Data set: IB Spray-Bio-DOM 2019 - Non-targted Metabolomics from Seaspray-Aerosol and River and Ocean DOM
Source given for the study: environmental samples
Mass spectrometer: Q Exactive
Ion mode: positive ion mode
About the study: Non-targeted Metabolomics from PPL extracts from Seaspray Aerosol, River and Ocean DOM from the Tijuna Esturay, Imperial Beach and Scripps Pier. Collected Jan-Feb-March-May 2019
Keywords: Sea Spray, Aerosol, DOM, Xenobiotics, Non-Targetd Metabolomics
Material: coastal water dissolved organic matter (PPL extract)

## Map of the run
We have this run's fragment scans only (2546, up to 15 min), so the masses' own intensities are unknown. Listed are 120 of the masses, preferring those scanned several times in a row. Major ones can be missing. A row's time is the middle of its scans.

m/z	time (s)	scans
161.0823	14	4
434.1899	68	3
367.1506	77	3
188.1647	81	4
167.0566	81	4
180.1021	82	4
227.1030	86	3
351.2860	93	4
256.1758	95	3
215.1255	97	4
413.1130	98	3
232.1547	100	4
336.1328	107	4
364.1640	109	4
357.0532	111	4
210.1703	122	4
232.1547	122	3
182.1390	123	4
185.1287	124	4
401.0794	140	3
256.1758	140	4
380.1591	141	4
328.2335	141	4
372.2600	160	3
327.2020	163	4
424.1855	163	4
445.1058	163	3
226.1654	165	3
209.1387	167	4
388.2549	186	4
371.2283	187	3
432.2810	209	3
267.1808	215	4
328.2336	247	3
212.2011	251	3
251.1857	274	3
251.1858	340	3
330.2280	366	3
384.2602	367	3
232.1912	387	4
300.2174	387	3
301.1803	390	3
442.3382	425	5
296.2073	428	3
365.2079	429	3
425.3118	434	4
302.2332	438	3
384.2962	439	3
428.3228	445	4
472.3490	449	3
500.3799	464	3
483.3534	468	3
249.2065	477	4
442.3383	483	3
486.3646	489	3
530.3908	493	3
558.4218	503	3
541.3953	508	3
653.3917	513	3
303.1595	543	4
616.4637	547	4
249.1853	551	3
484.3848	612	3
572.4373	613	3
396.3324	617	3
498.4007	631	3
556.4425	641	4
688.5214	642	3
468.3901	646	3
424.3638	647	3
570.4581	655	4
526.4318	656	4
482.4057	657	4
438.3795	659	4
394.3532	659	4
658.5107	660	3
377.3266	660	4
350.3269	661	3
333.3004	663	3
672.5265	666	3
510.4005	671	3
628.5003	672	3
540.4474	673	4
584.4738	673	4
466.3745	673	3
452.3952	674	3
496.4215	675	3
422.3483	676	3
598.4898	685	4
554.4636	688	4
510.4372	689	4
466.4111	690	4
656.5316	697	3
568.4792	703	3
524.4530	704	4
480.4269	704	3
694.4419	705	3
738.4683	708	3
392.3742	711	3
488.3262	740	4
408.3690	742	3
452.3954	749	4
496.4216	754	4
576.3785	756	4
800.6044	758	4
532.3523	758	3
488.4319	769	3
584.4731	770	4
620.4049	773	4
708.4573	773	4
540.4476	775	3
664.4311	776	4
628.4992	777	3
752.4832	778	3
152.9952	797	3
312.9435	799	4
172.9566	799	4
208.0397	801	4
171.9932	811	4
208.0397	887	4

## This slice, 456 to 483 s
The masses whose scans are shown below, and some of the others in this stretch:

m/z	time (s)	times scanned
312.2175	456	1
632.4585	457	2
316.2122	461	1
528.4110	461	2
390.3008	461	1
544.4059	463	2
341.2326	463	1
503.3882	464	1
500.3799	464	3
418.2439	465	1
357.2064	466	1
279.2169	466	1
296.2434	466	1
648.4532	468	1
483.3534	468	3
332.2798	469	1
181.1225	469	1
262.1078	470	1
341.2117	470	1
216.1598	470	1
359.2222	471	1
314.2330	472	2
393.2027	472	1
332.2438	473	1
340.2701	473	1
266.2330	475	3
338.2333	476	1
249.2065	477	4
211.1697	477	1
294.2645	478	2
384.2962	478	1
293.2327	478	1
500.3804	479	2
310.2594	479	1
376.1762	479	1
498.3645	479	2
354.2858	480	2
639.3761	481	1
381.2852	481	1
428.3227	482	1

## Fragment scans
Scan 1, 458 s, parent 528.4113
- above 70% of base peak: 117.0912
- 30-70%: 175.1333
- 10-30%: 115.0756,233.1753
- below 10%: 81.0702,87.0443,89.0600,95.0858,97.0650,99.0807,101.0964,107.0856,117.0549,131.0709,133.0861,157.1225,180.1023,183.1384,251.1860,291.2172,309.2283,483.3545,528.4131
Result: Ion C26H58NO9+, likely [M+NH4]+ of C26H54O9; structure open. Class: Organooxygen compounds.
Candidates for C26H54O9 [M+NH4]+, with the chance of each: CCOCC(C)OCC(C)OCC(C)OCC(C)OCC(C)OCC(C)OCC(C)OCC(C)O 24%; CCOC(C)COC(C)COC(C)COC(C)COC(C)COC(C)COC(C)COC(C)CO 15%; other 61%
Fragment ions: 99.0807 C6H11O+; 101.0964 C6H13O+; 115.0756 C6H11O2+; 117.0549 C5H9O3+; 117.0912 C6H13O2+; 175.1333 C9H19O3+; 180.1023 C10H14NO2+; 233.1753 C12H25O4+; 483.3545 C24H51O9+; 528.4131 precursor

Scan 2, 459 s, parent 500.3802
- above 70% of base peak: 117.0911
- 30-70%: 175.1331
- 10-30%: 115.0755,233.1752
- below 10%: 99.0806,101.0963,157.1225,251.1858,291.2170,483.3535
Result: Likely PPG (8), CC(O)COC(C)COC(C)COC(C)COC(C)COC(C)COC(C)COC(C)CO (C24H50O9, [M+NH4]+). Class: Organooxygen compounds.
Candidates for C24H50O9 [M+NH4]+, with the chance of each: PPG (8), CC(O)COC(C)COC(C)COC(C)COC(C)COC(C)COC(C)COC(C)CO 77%; OCCCOCCCOCCCOCCCOCCCOCCCOCCCOCCCO 5%; CC(O)COC(C)COC(C)COC(C)COCC(C)OCC(C)OCC(C)OCC(C)O 4%; other 14%
Fragment ions: 99.0806 C6H11O+; 101.0963 C6H13O+; 115.0755 C6H11O2+; 117.0911 C6H13O2+; 175.1331 C9H19O3+; 233.1752 C12H25O4+; 483.3535 C24H51O9+

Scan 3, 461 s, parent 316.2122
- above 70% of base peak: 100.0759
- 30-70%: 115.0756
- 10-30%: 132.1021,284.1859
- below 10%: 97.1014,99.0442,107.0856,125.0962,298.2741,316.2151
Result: The ion is C16H30NO5+.
Fragment ions: 100.0759 C5H10NO+; 115.0756 C6H11O2+; 125.0962 C8H13O+; 132.1021 C6H14NO2+; 284.1859 C15H26NO4+; 316.2151 precursor

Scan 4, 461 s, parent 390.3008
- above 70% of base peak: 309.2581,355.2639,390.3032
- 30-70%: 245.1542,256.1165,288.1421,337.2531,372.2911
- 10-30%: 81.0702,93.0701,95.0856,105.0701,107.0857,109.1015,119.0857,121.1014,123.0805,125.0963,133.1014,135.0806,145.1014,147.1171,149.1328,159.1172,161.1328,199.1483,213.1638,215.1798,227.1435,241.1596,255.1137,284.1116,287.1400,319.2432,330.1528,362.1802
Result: The ion is C24H40NO3+. Class: Steroids and steroid derivatives.
Fragment ions: 81.0702 C6H9+; 93.0701 C7H9+; 95.0856 C7H11+; 105.0701 C8H9+; 107.0857 C8H11+; 109.1015 C8H13+; 119.0857 C9H11+; 121.1014 C9H13+; 123.0805 C8H11O+; 125.0963 C8H13O+; 135.0806 C9H11O+; 145.1014 C11H13+; 147.1171 C11H15+; 149.1328 C11H17+; 159.1172 C12H15+; 161.1328 C12H17+; 199.1483 C15H19+; 213.1638 C16H21+; 215.1798 C16H23+; 245.1542 C16H21O2+; 309.2581 C23H33+; 319.2432 C24H31+; 337.2531 C24H33O+; 355.2639 C24H35O2+; 372.2911 C24H38NO2+; 390.3032 precursor

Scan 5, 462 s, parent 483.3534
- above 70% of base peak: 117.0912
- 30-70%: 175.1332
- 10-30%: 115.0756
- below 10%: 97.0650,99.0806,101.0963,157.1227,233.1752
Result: Elutes with scan 2, and together they fit one molecule, C24H50O9, as [M+NH4]+ there and [M+H]+ here. [M+H]+ of C24H50O9; best candidate, uncertain: PPG (8), CC(O)COC(C)COC(C)COC(C)COC(C)COC(C)COC(C)COC(C)CO. Class: Organooxygen compounds.
Candidates for C24H50O9 [M+H]+, with the chance of each: PPG (8), CC(O)COC(C)COC(C)COC(C)COC(C)COC(C)COC(C)COC(C)CO 63%; CC(O)COC(C)COC(C)COC(C)COCC(C)OCC(C)OCC(C)OCC(C)O 6%; OCCCOCCCOCCCOCCCOCCCOCCCOCCCOCCCO 6%; other 25%
Fragment ions: 99.0806 C6H11O+; 101.0963 C6H13O+; 115.0756 C6H11O2+; 117.0912 C6H13O2+; 175.1332 C9H19O3+; 233.1752 C12H25O4+

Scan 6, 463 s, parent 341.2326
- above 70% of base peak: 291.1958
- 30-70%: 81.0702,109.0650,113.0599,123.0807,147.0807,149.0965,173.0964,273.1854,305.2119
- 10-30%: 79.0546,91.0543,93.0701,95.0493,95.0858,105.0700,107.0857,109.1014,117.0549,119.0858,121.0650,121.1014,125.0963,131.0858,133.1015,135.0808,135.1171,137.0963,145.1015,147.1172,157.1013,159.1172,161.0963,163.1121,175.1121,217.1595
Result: Ion C19H33O5+, likely [M+H]+ of C19H32O5; structure open.
Fragment ions: 79.0546 C6H7+; 81.0702 C6H9+; 91.0543 C7H7+; 93.0701 C7H9+; 95.0493 C6H7O+; 95.0858 C7H11+; 105.0700 C8H9+; 107.0857 C8H11+; 109.0650 C7H9O+; 109.1014 C8H13+; 113.0599 C6H9O2+; 117.0549 C5H9O3+; 119.0858 C9H11+; 121.0650 C8H9O+; 121.1014 C9H13+; 123.0807 C8H11O+; 125.0963 C8H13O+; 131.0858 C10H11+; 135.0808 C9H11O+; 135.1171 C10H15+; 137.0963 C9H13O+; 145.1015 C11H13+; 147.0807 C10H11O+; 147.1172 C11H15+; 149.0965 C10H13O+; 157.1013 C12H13+; 159.1172 C12H15+; 161.0963 C11H13O+; 163.1121 C11H15O+; 173.0964 C12H13O+; 175.1121 C12H15O+; 273.1854 C18H25O2+; 291.1958 C18H27O3+; 305.2119 C19H29O3+

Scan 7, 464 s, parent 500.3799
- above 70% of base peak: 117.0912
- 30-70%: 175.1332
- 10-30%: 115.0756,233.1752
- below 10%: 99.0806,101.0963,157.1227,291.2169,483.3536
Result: Likely PPG (8), CC(O)COC(C)COC(C)COC(C)COC(C)COC(C)COC(C)COC(C)CO (C24H50O9, [M+NH4]+). Class: Organooxygen compounds.
Candidates for C24H50O9 [M+NH4]+, with the chance of each: PPG (8), CC(O)COC(C)COC(C)COC(C)COC(C)COC(C)COC(C)COC(C)CO 77%; OCCCOCCCOCCCOCCCOCCCOCCCOCCCOCCCO 5%; CC(O)COC(C)COC(C)COC(C)COCC(C)OCC(C)OCC(C)OCC(C)O 4%; other 14%
Fragment ions: 99.0806 C6H11O+; 101.0963 C6H13O+; 115.0756 C6H11O2+; 117.0912 C6H13O2+; 175.1332 C9H19O3+; 233.1752 C12H25O4+; 483.3536 C24H51O9+

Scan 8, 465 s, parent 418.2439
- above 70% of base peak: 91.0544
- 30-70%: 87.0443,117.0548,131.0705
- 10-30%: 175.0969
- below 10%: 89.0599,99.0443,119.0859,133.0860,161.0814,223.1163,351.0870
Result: Ion C20H36NO8+, likely [M+NH4]+ of C20H32O8; structure open. Class: Benzene and substituted derivatives.
Candidates for C20H32O8 [M+NH4]+, with the chance of each: O=C(O)CCOCCOCCOCCOCCOCCOCc1ccccc1 23%; O=C(CCOCCOCCOCCOCCOCCO)OCc1ccccc1 13%; other 64%
Fragment ions: 87.0443 C4H7O2+; 89.0599 C4H9O2+; 91.0544 C7H7+; 117.0548 C5H9O3+; 131.0705 C6H11O3+; 161.0814 C7H13O4+; 175.0969 C8H15O4+

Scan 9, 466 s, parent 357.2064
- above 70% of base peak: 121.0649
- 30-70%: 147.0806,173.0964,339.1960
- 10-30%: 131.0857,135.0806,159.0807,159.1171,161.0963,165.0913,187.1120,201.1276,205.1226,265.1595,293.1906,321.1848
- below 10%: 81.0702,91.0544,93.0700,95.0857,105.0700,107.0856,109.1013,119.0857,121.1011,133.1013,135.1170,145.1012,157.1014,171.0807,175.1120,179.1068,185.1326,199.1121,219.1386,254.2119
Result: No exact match. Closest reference: 17alpha-Ethinylestradiol-3-methylether, C#CC1(O)CCC2C3CCc4cc(OC)ccc4C3CCC21C ([M+H]+ 311.2006), shifted by +46.0055 (+CH2O2). Formula C22H28O4, [M+H]+. The link is tentative.
Fragment ions: 81.0702 C6H9+; 91.0544 C7H7+; 93.0700 C7H9+; 95.0857 C7H11+; 105.0700 C8H9+; 107.0856 C8H11+; 109.1013 C8H13+; 119.0857 C9H11+; 121.0649 C8H9O+; 121.1011 C9H13+; 131.0857 C10H11+; 135.0806 C9H11O+; 135.1170 C10H15+; 145.1012 C11H13+; 147.0806 C10H11O+; 159.0807 C11H11O+; 159.1171 C12H15+; 161.0963 C11H13O+; 165.0913 C10H13O2+; 171.0807 C12H11O+; 173.0964 C12H13O+; 175.1120 C12H15O+; 179.1068 C11H15O2+; 185.1326 C14H17+; 187.1120 C13H15O+; 199.1121 C14H15O+; 205.1226 C13H17O2+; 265.1595 C19H21O+; 293.1906 C21H25O+; 339.1960 C22H27O3+

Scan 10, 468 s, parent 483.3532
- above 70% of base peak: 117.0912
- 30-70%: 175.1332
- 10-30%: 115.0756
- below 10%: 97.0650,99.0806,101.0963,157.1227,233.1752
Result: Appears at about the same time as scan 2, and together they fit one molecule, C24H50O9, as [M+NH4]+ there and [M+H]+ here. [M+H]+ of C24H50O9; best candidate, uncertain: PPG (8), CC(O)COC(C)COC(C)COC(C)COC(C)COC(C)COC(C)COC(C)CO. Class: Organooxygen compounds.
Candidates for C24H50O9 [M+H]+, with the chance of each: PPG (8), CC(O)COC(C)COC(C)COC(C)COC(C)COC(C)COC(C)COC(C)CO 63%; CC(O)COC(C)COC(C)COC(C)COCC(C)OCC(C)OCC(C)OCC(C)O 6%; OCCCOCCCOCCCOCCCOCCCOCCCOCCCOCCCO 6%; other 25%
Fragment ions: 99.0806 C6H11O+; 101.0963 C6H13O+; 115.0756 C6H11O2+; 117.0912 C6H13O2+; 175.1332 C9H19O3+; 233.1752 C12H25O4+

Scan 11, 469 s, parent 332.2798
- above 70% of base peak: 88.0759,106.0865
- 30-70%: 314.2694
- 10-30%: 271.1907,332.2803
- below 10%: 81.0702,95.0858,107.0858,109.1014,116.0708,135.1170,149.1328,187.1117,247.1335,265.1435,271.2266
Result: Level 3: related to the [M+H]+ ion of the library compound, O=C(CCCCCCCCCO)N(CCO)CCO, with +C4H8 (+56.0626 Da). That gives C18H37NO4 ([M+H]+). The link is tentative.
Fragment ions: 81.0702 C6H9+; 88.0759 C4H10NO+; 95.0858 C7H11+; 106.0865 C4H12NO2+; 107.0858 C8H11+; 135.1170 C10H15+; 149.1328 C11H17+; 271.2266 C16H31O3+; 314.2694 C18H36NO3+; 332.2803 precursor

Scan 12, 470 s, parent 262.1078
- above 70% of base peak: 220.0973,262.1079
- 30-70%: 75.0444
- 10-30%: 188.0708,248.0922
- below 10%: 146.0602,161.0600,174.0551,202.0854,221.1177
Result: The ion is C14H16NO4+.
Fragment ions: 75.0444 C3H7O2+; 146.0602 C9H8NO+; 174.0551 C10H8NO2+; 188.0708 C11H10NO2+; 220.0973 C12H14NO3+; 248.0922 C13H14NO4+; 262.1079 precursor

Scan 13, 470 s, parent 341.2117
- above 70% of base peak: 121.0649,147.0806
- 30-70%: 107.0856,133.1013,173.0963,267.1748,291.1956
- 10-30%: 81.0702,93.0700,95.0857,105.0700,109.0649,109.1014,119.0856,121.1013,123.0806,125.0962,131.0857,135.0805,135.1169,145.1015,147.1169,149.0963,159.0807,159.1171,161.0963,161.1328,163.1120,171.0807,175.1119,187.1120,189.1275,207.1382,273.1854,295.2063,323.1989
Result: The ion is C22H29O3+. Class: Steroids and steroid derivatives.
Fragment ions: 81.0702 C6H9+; 93.0700 C7H9+; 95.0857 C7H11+; 105.0700 C8H9+; 107.0856 C8H11+; 109.0649 C7H9O+; 109.1014 C8H13+; 119.0856 C9H11+; 121.0649 C8H9O+; 121.1013 C9H13+; 123.0806 C8H11O+; 125.0962 C8H13O+; 131.0857 C10H11+; 135.0805 C9H11O+; 135.1169 C10H15+; 145.1015 C11H13+; 147.0806 C10H11O+; 147.1169 C11H15+; 149.0963 C10H13O+; 159.0807 C11H11O+; 159.1171 C12H15+; 161.0963 C11H13O+; 161.1328 C12H17+; 163.1120 C11H15O+; 171.0807 C12H11O+; 173.0963 C12H13O+; 175.1119 C12H15O+; 187.1120 C13H15O+; 189.1275 C13H17O+; 207.1382 C13H19O2+; 267.1748 C19H23O+; 273.1854 C18H25O2+; 291.1956 C18H27O3+; 295.2063 C21H27O+

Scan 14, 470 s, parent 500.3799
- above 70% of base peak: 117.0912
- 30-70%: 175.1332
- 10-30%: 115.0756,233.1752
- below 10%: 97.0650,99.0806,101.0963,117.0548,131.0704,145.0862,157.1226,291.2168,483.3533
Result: Likely PPG (8), CC(O)COC(C)COC(C)COC(C)COC(C)COC(C)COC(C)COC(C)CO (C24H50O9, [M+NH4]+). Class: Organooxygen compounds.
Candidates for C24H50O9 [M+NH4]+, with the chance of each: PPG (8), CC(O)COC(C)COC(C)COC(C)COC(C)COC(C)COC(C)COC(C)CO 77%; OCCCOCCCOCCCOCCCOCCCOCCCOCCCOCCCO 5%; CC(O)COC(C)COC(C)COC(C)COCC(C)OCC(C)OCC(C)OCC(C)O 4%; other 14%
Fragment ions: 99.0806 C6H11O+; 101.0963 C6H13O+; 115.0756 C6H11O2+; 117.0548 C5H9O3+; 117.0912 C6H13O2+; 175.1332 C9H19O3+; 233.1752 C12H25O4+; 483.3533 C24H51O9+

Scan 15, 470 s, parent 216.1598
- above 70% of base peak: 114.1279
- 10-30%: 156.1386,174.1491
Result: Ion C11H22NO3+, likely [M+H]+ of C11H21NO3; structure open.
Candidates for C11H21NO3 [M+H]+, with the chance of each: methyl (2S)-2-acetamidooctanoate, CCCCCCC(NC(C)=O)C(=O)OC 48%; other 52%
Fragment ions: 114.1279 C7H16N+; 156.1386 C9H18NO+; 174.1491 C9H20NO2+

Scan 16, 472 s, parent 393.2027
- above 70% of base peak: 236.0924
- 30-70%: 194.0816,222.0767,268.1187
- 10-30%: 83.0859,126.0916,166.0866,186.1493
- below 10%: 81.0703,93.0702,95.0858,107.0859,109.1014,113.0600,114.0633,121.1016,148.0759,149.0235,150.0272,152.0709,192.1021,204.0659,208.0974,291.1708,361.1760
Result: The ion is C20H29N2O6+.
Fragment ions: 83.0859 C6H11+; 113.0600 C6H9O2+; 126.0916 C7H12NO+; 148.0759 C9H10NO+; 166.0866 C9H12NO2+; 186.1493 C10H20NO2+; 192.1021 C11H14NO2+; 194.0816 C10H12NO3+; 204.0659 C11H10NO3+; 208.0974 C11H14NO3+; 222.0767 C11H12NO4+; 236.0924 C12H14NO4+; 268.1187 C13H18NO5+; 361.1760 C19H25N2O5+

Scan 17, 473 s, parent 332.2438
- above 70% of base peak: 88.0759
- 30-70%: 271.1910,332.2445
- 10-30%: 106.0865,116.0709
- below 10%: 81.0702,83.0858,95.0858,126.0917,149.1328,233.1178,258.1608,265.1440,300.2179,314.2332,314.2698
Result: Ion C17H34NO5+, likely [M+H]+ of C17H33NO5; structure open.
Candidates for C17H33NO5 [M+H]+, with the chance of each: O=C(O)CCCCCCCCCCCC(=O)OCCNCCO (in silico) 21%; other 79%
Fragment ions: 88.0759 C4H10NO+; 106.0865 C4H12NO2+; 116.0709 C5H10NO2+; 149.1328 C11H17+; 271.1910 C15H27O4+; 332.2445 precursor

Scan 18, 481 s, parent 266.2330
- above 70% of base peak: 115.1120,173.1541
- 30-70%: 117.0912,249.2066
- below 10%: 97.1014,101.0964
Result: Likely Tri(propylene glycol) butyl ether, CCCCOCC(C)OCC(C)OCC(C)O (C13H28O4, [M+NH4]+). Class: Organooxygen compounds.
Candidates for C13H28O4 [M+NH4]+, with the chance of each: Tri(propylene glycol) butyl ether, CCCCOCC(C)OCC(C)OCC(C)O 71%; 3-[3-(3-butoxypropoxy)propoxy]propan-1-ol, CCCCOCCCOCCCOCCCO 8%; other 21%
Fragment ions: 97.1014 C7H13+; 101.0964 C6H13O+; 115.1120 C7H15O+; 117.0912 C6H13O2+; 173.1541 C10H21O2+; 249.2066 C13H29O4+

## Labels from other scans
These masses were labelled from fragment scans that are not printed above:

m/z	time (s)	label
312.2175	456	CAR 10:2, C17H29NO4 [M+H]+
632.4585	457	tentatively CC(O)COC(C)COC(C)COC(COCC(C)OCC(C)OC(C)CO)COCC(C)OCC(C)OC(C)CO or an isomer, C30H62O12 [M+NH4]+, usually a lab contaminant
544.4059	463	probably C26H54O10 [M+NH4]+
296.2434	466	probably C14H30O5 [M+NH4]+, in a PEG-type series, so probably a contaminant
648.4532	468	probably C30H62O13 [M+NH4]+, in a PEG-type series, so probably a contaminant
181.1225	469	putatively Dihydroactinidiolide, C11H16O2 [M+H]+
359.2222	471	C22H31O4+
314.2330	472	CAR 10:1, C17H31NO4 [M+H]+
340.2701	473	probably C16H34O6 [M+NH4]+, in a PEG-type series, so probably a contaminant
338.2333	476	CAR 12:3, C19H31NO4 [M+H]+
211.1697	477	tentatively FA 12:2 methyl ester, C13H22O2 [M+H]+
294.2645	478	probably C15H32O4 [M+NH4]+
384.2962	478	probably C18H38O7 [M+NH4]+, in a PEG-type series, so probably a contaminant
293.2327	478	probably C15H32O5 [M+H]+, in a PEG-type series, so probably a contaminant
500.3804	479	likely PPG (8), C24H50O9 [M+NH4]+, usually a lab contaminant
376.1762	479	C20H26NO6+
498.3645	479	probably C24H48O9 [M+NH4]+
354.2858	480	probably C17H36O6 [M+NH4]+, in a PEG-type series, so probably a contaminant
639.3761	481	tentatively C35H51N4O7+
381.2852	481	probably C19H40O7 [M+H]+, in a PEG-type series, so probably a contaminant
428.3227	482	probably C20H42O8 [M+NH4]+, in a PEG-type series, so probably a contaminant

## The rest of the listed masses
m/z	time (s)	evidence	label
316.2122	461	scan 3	C16H30NO5+
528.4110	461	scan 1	probably C26H54O9 [M+NH4]+
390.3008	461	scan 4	C24H40NO3+
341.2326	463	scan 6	probably C19H32O5 [M+H]+
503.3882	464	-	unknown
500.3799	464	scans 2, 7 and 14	likely PPG (8), C24H50O9 [M+NH4]+, usually a lab contaminant
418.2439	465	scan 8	probably C20H32O8 [M+NH4]+
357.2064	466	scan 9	probably C22H28O4 [M+H]+
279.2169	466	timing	probably [M+H]+ of the molecule that gives 296.2434 (C14H30O5), in a PEG-type series, so probably a contaminant
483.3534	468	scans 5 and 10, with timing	probably [M+H]+ of the molecule that gives 500.3799 (likely PPG (8)), usually a lab contaminant
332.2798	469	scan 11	probably C18H37NO4 [M+H]+
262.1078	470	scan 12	C14H16NO4+
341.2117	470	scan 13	C22H29O3+
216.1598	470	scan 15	probably C11H21NO3 [M+H]+
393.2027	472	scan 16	C20H29N2O6+
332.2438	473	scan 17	probably C17H33NO5 [M+H]+
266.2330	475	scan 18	likely Tri(propylene glycol) butyl ether, C13H28O4 [M+NH4]+, usually a lab contaminant
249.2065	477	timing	probably [M+H]+ of the molecule that gives 266.2330 (likely Tri(propylene glycol) butyl ether), usually a lab contaminant
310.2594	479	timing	probably [M+NH4]+ of the molecule that gives 293.2327 (C15H32O5), in a PEG-type series, so probably a contaminant

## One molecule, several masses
- At 464 s, 2 masses probably come from one molecule, likely PPG (8) (C24H50O9), usually a lab contaminant: 500.3799 [M+NH4]+ and 483.3534 [M+H]+.
- At 466 s, 2 masses probably come from one molecule, C14H30O5, in a PEG-type series, so probably a contaminant: 296.2434 [M+NH4]+ and 279.2169 [M+H]+.
- At 475 s, 2 masses probably come from one molecule, likely Tri(propylene glycol) butyl ether (C13H28O4), usually a lab contaminant: 266.2330 [M+NH4]+ and 249.2065 [M+H]+.
- At 478 s, 2 masses probably come from one molecule, C15H32O5, in a PEG-type series, so probably a contaminant: 293.2327 [M+H]+ and 310.2594 [M+NH4]+.